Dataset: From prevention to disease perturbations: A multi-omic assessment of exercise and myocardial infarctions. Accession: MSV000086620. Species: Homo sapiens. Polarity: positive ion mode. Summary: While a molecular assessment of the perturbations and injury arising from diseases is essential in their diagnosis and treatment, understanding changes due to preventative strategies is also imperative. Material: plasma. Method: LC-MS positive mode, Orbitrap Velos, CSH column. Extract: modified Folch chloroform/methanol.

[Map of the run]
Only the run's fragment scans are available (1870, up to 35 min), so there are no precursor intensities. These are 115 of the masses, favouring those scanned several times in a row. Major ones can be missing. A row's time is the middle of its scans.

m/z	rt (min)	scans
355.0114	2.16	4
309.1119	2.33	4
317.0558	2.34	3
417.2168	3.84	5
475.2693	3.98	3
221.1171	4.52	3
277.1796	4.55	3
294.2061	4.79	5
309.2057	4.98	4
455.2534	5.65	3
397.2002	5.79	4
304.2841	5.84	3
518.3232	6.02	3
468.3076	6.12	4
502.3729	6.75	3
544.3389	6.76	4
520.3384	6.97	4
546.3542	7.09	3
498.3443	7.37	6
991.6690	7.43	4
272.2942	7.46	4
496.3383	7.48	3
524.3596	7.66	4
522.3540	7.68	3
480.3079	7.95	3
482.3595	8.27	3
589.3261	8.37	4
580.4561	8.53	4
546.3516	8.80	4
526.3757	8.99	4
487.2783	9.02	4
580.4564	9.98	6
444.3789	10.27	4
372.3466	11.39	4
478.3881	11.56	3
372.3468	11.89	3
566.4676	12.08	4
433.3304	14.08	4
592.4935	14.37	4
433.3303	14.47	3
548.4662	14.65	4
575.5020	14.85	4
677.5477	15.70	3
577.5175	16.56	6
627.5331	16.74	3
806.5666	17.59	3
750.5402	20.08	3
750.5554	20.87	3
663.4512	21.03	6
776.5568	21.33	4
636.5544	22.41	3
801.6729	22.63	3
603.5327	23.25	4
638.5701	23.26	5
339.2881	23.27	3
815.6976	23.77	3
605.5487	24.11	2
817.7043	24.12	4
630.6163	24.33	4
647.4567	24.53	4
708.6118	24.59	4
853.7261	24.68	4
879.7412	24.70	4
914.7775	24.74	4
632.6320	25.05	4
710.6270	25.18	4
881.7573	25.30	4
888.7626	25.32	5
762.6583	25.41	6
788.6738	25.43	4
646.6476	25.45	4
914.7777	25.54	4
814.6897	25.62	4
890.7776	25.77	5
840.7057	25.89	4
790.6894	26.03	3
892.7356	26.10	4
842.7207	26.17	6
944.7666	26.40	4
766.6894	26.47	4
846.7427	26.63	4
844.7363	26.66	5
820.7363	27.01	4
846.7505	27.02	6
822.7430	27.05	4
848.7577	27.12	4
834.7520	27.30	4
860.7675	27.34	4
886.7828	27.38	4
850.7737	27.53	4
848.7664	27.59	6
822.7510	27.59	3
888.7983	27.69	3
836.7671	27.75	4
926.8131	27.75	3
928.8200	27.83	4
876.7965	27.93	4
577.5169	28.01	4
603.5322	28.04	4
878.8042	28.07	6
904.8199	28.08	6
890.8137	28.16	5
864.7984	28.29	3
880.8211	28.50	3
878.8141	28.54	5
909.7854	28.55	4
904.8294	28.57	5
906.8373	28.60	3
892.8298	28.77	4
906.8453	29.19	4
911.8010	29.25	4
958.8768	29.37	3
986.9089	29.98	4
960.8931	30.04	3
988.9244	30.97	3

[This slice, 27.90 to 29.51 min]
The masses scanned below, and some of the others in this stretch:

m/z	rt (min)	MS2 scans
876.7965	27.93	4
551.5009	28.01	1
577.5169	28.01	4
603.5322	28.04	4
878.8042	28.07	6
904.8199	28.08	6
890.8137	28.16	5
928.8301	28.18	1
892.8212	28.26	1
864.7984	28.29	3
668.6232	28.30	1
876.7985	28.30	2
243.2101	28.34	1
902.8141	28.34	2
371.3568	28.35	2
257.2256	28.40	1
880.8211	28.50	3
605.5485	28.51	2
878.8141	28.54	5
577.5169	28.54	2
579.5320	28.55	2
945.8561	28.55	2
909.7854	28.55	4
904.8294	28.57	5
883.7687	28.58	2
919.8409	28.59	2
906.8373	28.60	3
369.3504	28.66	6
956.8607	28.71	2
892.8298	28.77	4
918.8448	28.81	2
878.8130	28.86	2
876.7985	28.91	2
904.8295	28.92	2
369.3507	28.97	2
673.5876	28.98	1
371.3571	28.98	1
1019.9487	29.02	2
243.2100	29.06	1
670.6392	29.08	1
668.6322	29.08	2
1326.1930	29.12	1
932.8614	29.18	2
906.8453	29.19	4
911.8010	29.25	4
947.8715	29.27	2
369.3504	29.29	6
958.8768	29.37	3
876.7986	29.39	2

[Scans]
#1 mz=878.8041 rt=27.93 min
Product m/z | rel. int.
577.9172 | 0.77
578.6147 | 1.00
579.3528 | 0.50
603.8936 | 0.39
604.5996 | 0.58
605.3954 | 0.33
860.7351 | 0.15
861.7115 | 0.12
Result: Ion formula probably C55H106NO6+. What was isolated is the M+2 isotope of that ion.

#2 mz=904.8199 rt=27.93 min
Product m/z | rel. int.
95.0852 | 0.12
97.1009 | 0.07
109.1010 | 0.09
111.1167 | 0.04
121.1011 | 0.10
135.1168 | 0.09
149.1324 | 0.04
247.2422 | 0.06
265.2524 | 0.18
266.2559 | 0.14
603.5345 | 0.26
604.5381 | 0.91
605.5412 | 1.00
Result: Ion formula probably C57H108NO6+. What was isolated is the M+2 isotope of that ion.

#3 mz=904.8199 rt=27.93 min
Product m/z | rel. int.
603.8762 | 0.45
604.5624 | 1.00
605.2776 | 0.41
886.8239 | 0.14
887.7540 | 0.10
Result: The ion is C57H108NO6+. What was isolated is the M+2 isotope of that ion.

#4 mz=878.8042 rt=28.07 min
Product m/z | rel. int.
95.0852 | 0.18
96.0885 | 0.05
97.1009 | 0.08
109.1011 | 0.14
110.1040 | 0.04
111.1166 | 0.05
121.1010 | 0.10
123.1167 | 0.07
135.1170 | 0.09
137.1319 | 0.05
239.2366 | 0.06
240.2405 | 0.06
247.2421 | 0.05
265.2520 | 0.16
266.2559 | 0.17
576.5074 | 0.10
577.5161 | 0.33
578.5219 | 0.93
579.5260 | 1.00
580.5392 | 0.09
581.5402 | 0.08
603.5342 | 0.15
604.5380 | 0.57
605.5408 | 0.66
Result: The ion is C55H106NO6+. What was isolated is the M+2 isotope of that ion.

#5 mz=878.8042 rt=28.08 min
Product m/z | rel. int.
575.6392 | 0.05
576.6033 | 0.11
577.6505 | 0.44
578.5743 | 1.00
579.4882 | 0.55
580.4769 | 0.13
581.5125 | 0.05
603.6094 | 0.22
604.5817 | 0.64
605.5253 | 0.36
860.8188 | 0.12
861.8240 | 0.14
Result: Ion formula probably C55H106NO6+. What was isolated is the M+2 isotope of that ion.

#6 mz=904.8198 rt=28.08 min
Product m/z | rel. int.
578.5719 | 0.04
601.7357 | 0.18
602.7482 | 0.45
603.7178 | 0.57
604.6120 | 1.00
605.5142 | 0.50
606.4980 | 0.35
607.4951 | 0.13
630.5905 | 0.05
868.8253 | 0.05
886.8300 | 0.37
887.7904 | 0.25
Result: The ion is C57H108NO6+. What was isolated is the M+2 isotope of that ion.

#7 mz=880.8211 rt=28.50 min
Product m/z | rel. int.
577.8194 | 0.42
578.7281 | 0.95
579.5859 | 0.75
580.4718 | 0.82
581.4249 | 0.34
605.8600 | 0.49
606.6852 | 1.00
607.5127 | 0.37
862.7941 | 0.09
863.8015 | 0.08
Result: Ion formula probably C55H108NO6+. What was isolated is the M+2 isotope of that ion.

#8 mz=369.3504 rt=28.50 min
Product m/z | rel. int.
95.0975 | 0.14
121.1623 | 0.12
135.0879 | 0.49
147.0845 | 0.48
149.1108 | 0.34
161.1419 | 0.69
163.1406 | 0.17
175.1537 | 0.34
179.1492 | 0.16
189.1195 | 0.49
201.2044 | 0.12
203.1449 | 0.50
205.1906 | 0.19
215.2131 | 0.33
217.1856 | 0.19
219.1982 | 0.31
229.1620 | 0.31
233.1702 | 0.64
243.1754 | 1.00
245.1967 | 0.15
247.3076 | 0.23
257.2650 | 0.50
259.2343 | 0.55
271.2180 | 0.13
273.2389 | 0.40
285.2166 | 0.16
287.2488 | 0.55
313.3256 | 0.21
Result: Ion formula probably C27H45+. A better scan would help confirm this. Much of the strong signal is not assigned to this ion.

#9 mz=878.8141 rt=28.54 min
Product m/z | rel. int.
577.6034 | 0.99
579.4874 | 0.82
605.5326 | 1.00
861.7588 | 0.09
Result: Ion formula probably C55H108NO6+. A better scan would help confirm this.

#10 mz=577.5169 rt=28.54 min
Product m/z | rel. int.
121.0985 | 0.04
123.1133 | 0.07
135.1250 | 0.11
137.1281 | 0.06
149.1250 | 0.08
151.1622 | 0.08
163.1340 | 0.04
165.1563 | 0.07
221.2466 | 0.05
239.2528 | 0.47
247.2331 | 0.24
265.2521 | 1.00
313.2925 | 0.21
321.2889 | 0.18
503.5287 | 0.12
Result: Ion formula probably C37H69O4+.

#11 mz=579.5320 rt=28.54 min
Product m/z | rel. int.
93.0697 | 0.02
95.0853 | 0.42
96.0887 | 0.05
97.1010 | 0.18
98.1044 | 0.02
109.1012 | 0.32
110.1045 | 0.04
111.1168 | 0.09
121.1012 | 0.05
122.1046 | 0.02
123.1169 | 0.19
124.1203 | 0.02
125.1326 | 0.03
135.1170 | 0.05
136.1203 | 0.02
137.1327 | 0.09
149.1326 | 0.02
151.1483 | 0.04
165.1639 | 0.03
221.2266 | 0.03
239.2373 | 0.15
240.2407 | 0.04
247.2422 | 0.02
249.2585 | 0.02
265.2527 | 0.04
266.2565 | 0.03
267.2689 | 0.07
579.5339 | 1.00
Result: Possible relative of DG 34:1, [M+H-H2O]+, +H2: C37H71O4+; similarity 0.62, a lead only. Tentative formulas, best first: C37H71O4+, score 0.84. If C37H71O4+: assigned product ions: 267.2689 C18H35O+, 265.2527 C18H33O+, 249.2585 C18H33+, 247.2422 C18H31+, 239.2373 C16H31O+, 221.2266 C16H29+, 165.1639 C12H21+, 151.1483 C11H19+, 149.1326 C11H17+, 137.1327 C10H17+, 135.1170 C10H15+, 125.1326 C9H17+, 123.1169 C9H15+, 121.1012 C9H13+, 111.1168 C8H15+, 109.1012 C8H13+, 97.1010 C7H13+, 95.0853 C7H11+, 93.0697 C7H9+.

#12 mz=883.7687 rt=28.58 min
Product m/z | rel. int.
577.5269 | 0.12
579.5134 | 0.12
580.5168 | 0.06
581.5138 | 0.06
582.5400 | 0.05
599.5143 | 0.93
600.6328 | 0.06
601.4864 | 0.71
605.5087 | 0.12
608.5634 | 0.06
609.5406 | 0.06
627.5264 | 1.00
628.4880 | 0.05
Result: The ion is C55H104NaO6+. A better scan would help confirm this.

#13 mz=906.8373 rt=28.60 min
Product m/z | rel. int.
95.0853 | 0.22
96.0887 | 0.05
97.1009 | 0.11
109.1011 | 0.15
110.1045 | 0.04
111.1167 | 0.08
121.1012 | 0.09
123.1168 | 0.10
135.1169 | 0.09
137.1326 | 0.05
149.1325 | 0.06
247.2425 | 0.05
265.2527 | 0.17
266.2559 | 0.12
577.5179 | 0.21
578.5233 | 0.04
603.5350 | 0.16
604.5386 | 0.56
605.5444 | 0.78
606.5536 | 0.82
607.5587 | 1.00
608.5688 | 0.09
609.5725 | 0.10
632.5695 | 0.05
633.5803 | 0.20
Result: Ion formula probably C57H110NO6+. What was isolated is the M+2 isotope of that ion.

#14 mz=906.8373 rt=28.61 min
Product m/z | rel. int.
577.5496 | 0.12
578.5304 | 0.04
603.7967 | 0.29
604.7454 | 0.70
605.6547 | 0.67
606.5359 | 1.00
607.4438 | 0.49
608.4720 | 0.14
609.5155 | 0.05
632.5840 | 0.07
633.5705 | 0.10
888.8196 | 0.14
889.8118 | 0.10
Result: The ion is C57H110NO6+. What was isolated is the M+2 isotope of that ion.

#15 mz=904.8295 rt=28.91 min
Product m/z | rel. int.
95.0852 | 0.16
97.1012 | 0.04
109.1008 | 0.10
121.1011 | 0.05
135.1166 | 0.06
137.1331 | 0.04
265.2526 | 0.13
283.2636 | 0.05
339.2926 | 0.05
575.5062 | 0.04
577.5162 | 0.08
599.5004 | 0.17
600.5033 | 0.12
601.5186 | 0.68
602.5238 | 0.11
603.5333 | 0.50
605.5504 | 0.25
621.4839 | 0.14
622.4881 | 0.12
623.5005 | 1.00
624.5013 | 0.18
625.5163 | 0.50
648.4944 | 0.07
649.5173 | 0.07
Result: Level 3: TG 54:2 | C57H106O6 | [M+NH4]+.
Fragment ions:
- 95.0852 C7H11+
- 97.1012 C7H13+
- 109.1008 C8H13+
- 121.1011 C9H13+
- 135.1166 C10H15+
- 137.1331 C10H17+
- 265.2526 C18H33O+
- 283.2636 C18H35O2+
- 577.5162 C37H69O4+
- 603.5333 C39H71O4+
- 605.5504 C39H73O4+

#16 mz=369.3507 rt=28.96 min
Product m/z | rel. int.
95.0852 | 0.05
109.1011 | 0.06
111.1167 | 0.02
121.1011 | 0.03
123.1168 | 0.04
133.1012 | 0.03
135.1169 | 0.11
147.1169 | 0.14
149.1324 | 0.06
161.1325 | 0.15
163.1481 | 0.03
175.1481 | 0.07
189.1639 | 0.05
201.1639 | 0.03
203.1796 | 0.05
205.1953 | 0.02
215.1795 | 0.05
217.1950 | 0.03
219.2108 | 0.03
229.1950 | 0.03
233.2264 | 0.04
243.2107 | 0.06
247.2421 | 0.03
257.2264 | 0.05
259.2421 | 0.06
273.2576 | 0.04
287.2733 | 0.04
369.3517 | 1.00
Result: The ion is C27H45+.
Fragment ions:
- 95.0852 C7H11+
- 109.1011 C8H13+
- 111.1167 C8H15+
- 121.1011 C9H13+
- 123.1168 C9H15+
- 133.1012 C10H13+
- 135.1169 C10H15+
- 147.1169 C11H15+
- 149.1324 C11H17+
- 161.1325 C12H17+
- 163.1481 C12H19+
- 175.1481 C13H19+
- 189.1639 C14H21+
- 201.1639 C15H21+
- 203.1796 C15H23+
- 205.1953 C15H25+
- 215.1795 C16H23+
- 217.1950 C16H25+
- 219.2108 C16H27+
- 229.1950 C17H25+
- 233.2264 C17H29+
- 243.2107 C18H27+
- 247.2421 C18H31+
- 257.2264 C19H29+
- 259.2421 C19H31+
- 273.2576 C20H33+ (C7H12 lost)
- 287.2733 C21H35+ (C6H10 lost)
- 369.3517 C27H45+ precursor

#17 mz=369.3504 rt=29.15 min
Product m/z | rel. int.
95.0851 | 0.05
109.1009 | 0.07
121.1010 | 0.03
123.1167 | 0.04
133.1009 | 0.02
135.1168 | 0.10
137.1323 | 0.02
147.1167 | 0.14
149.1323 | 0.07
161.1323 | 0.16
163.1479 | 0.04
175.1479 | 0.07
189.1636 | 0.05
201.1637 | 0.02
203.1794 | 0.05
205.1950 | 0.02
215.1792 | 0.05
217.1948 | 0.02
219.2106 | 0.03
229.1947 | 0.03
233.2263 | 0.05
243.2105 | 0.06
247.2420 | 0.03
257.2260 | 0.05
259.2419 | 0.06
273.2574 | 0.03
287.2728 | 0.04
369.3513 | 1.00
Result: The ion is C27H45+. Likely class: Steroids and steroid derivatives.
Fragment ions:
- 95.0851 C7H11+
- 109.1009 C8H13+
- 121.1010 C9H13+
- 123.1167 C9H15+
- 133.1009 C10H13+
- 135.1168 C10H15+
- 137.1323 C10H17+
- 147.1167 C11H15+
- 149.1323 C11H17+
- 161.1323 C12H17+
- 163.1479 C12H19+
- 175.1479 C13H19+
- 189.1636 C14H21+
- 201.1637 C15H21+
- 203.1794 C15H23+
- 205.1950 C15H25+
- 215.1792 C16H23+
- 217.1948 C16H25+
- 219.2106 C16H27+
- 229.1947 C17H25+
- 233.2263 C17H29+
- 243.2105 C18H27+
- 247.2420 C18H31+
- 257.2260 C19H29+
- 259.2419 C19H31+
- 273.2574 C20H33+ (C7H12 lost)
- 287.2728 C21H35+ (C6H10 lost)
- 369.3513 C27H45+ precursor

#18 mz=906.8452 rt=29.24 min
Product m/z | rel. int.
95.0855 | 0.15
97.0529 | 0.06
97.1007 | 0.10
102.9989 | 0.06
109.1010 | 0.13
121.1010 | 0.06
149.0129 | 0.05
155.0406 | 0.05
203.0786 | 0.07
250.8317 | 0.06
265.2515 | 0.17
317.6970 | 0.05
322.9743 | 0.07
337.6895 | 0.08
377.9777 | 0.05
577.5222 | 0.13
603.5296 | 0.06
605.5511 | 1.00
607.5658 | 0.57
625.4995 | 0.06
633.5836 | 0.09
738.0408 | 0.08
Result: triacylglycerol; TG 54:1; C57H108O6; [M+NH4]+.
Fragment ions:
- 95.0855 C7H11+
- 97.1007 C7H13+
- 109.1010 C8H13+
- 121.1010 C9H13+
- 265.2515 C18H33O+
- 605.5511 C39H73O4+
- 607.5658 C39H75O4+
- 633.5836 C41H77O4+

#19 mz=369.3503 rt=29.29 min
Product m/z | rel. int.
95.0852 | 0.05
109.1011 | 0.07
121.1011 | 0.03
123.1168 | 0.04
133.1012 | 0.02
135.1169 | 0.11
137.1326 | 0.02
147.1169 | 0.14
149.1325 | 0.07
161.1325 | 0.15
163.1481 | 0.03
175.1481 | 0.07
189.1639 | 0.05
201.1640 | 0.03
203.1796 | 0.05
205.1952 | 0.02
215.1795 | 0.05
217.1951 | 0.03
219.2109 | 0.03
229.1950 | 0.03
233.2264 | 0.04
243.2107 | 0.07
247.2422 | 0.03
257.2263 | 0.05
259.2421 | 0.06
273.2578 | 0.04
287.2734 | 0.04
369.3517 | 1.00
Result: The ion is C27H45+.
Fragment ions:
- 95.0852 C7H11+
- 109.1011 C8H13+
- 121.1011 C9H13+
- 123.1168 C9H15+
- 133.1012 C10H13+
- 135.1169 C10H15+
- 137.1326 C10H17+
- 147.1169 C11H15+
- 149.1325 C11H17+
- 161.1325 C12H17+
- 163.1481 C12H19+
- 175.1481 C13H19+
- 189.1639 C14H21+
- 201.1640 C15H21+
- 203.1796 C15H23+
- 205.1952 C15H25+
- 215.1795 C16H23+
- 217.1951 C16H25+
- 219.2109 C16H27+
- 229.1950 C17H25+
- 233.2264 C17H29+
- 243.2107 C18H27+
- 247.2422 C18H31+
- 257.2263 C19H29+
- 259.2421 C19H31+
- 273.2578 C20H33+ (C7H12 lost)
- 287.2734 C21H35+ (C6H10 lost)
- 369.3517 C27H45+ precursor

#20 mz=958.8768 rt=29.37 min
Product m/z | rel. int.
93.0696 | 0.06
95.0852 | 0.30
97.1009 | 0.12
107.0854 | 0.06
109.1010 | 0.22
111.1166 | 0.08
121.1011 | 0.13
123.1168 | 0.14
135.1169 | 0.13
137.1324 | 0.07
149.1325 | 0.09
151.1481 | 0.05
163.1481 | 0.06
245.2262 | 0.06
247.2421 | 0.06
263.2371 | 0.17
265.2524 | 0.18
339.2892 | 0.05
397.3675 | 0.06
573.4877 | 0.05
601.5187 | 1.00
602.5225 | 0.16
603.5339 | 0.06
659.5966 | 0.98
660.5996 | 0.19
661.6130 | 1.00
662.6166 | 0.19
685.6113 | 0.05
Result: triacylglycerol; TG 58:3; C61H112O6; [M+NH4]+.
Fragment ions:
- 93.0696 C7H9+
- 95.0852 C7H11+
- 97.1009 C7H13+
- 107.0854 C8H11+
- 109.1010 C8H13+
- 111.1166 C8H15+
- 121.1011 C9H13+
- 123.1168 C9H15+
- 135.1169 C10H15+
- 137.1324 C10H17+
- 149.1325 C11H17+
- 151.1481 C11H19+
- 163.1481 C12H19+
- 245.2262 C18H29+
- 247.2421 C18H31+
- 263.2371 C18H31O+
- 265.2524 C18H33O+
- 339.2892 C21H39O3+
- 397.3675 C25H49O3+
- 573.4877 C37H65O4+
- 601.5187 C39H69O4+
- 603.5339 C39H71O4+
- 659.5966 C43H79O4+
- 661.6130 C43H81O4+
- 685.6113 C45H81O4+

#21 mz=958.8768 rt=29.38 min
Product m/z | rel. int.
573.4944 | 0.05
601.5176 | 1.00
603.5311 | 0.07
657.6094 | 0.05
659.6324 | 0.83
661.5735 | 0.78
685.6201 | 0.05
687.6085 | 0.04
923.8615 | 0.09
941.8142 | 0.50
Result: Ion formula probably C61H116NO6+.
Fragment ions:
- 601.5176 C39H69O4+
- 659.6324 C44H83O3+
- 661.5735 C42H77O5+

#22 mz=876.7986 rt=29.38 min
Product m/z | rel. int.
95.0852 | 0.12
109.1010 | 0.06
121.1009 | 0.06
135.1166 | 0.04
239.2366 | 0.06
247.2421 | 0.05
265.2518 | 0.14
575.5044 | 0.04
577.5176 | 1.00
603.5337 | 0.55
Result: Level 3: TG 52:2 | C55H102O6 | [M+NH4]+. Only the total of carbons and double bonds is known.
Fragment ions:
- 95.0852 C7H11+
- 109.1010 C8H13+
- 121.1009 C9H13+
- 135.1166 C10H15+
- 239.2366 C16H31O+
- 247.2421 C18H31+
- 265.2518 C18H33O+
- 575.5044 C37H67O4+
- 577.5176 C37H69O4+
- 603.5337 C39H71O4+

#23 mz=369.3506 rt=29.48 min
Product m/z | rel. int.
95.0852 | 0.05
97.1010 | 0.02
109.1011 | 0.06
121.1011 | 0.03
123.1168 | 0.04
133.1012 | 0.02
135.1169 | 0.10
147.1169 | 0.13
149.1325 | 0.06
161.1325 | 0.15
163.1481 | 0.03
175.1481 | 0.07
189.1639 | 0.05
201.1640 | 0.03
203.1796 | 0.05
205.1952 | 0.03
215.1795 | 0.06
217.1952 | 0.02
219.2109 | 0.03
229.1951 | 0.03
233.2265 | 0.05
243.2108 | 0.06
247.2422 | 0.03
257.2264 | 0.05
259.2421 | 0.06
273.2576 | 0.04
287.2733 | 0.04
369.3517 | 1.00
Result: The ion is C27H45+. Likely class: Steroids and steroid derivatives.
Fragment ions:
- 95.0852 C7H11+
- 97.1010 C7H13+
- 109.1011 C8H13+
- 121.1011 C9H13+
- 123.1168 C9H15+
- 133.1012 C10H13+
- 135.1169 C10H15+
- 147.1169 C11H15+
- 149.1325 C11H17+
- 161.1325 C12H17+
- 163.1481 C12H19+
- 175.1481 C13H19+
- 189.1639 C14H21+
- 201.1640 C15H21+
- 203.1796 C15H23+
- 205.1952 C15H25+
- 215.1795 C16H23+
- 217.1952 C16H25+
- 219.2109 C16H27+
- 229.1951 C17H25+
- 233.2265 C17H29+
- 243.2108 C18H27+
- 247.2422 C18H31+
- 257.2264 C19H29+
- 259.2421 C19H31+
- 273.2576 C20H33+ (C7H12 lost)
- 287.2733 C21H35+ (C6H10 lost)
- 369.3517 C27H45+ precursor

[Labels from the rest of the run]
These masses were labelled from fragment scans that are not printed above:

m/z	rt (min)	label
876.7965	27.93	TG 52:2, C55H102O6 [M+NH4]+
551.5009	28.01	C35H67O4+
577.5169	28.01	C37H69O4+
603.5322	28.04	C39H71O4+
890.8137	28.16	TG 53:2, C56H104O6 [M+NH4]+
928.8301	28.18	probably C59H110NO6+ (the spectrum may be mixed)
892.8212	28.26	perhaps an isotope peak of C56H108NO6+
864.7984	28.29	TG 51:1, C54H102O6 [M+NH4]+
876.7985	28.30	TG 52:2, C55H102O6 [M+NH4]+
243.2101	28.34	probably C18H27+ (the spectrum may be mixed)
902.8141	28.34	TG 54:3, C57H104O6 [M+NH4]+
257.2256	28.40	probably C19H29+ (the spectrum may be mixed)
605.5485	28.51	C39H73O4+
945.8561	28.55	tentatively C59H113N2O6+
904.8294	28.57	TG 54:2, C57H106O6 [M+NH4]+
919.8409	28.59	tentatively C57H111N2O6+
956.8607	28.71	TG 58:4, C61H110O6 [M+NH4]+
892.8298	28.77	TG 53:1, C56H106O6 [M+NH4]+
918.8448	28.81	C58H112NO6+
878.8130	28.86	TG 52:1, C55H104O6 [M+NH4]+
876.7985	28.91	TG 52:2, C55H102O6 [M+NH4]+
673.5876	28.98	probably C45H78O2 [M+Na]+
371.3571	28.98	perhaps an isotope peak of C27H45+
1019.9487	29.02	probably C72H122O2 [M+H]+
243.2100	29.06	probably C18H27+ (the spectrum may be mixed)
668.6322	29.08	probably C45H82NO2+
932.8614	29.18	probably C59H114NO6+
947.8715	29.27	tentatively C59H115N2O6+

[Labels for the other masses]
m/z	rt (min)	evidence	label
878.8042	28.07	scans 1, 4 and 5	perhaps an isotope peak of C55H106NO6+
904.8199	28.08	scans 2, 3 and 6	perhaps an isotope peak of C57H108NO6+
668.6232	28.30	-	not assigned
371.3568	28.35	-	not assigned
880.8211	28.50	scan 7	perhaps an isotope peak of C55H108NO6+
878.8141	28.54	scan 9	tentatively C55H108NO6+
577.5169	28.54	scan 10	tentatively C37H69O4+
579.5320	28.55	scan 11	not assigned
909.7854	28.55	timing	probably [M+Na]+ of the molecule that gives 904.8294 (TG 54:2)
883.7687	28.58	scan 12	probably C55H104NaO6+
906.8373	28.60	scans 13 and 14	perhaps an isotope peak of C57H110NO6+
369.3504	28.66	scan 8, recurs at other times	tentatively C27H45+ (the spectrum may be mixed) (perhaps background, or a peak's tail)
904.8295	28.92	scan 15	TG 54:2, C57H106O6 [M+NH4]+
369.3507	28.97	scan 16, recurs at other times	C27H45+ (perhaps background, or a peak's tail)
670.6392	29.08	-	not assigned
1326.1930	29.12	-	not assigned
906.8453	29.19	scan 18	TG 54:1, C57H108O6 [M+NH4]+
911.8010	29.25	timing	probably [M+Na]+ of the molecule that gives 906.8453 (TG 54:1)
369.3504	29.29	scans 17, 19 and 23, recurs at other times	C27H45+ (perhaps background, or a peak's tail)
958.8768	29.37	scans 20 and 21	TG 58:3, C61H112O6 [M+NH4]+
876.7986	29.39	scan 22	TG 52:2, C55H102O6 [M+NH4]+

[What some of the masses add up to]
- At 28.57 min, 2 masses probably come from one molecule, TG 54:2 (C57H106O6): 904.8294 [M+NH4]+ and 909.7854 [M+Na]+.
- At 29.19 min, 2 masses probably come from one molecule, TG 54:1 (C57H108O6): 906.8453 [M+NH4]+ and 911.8010 [M+Na]+.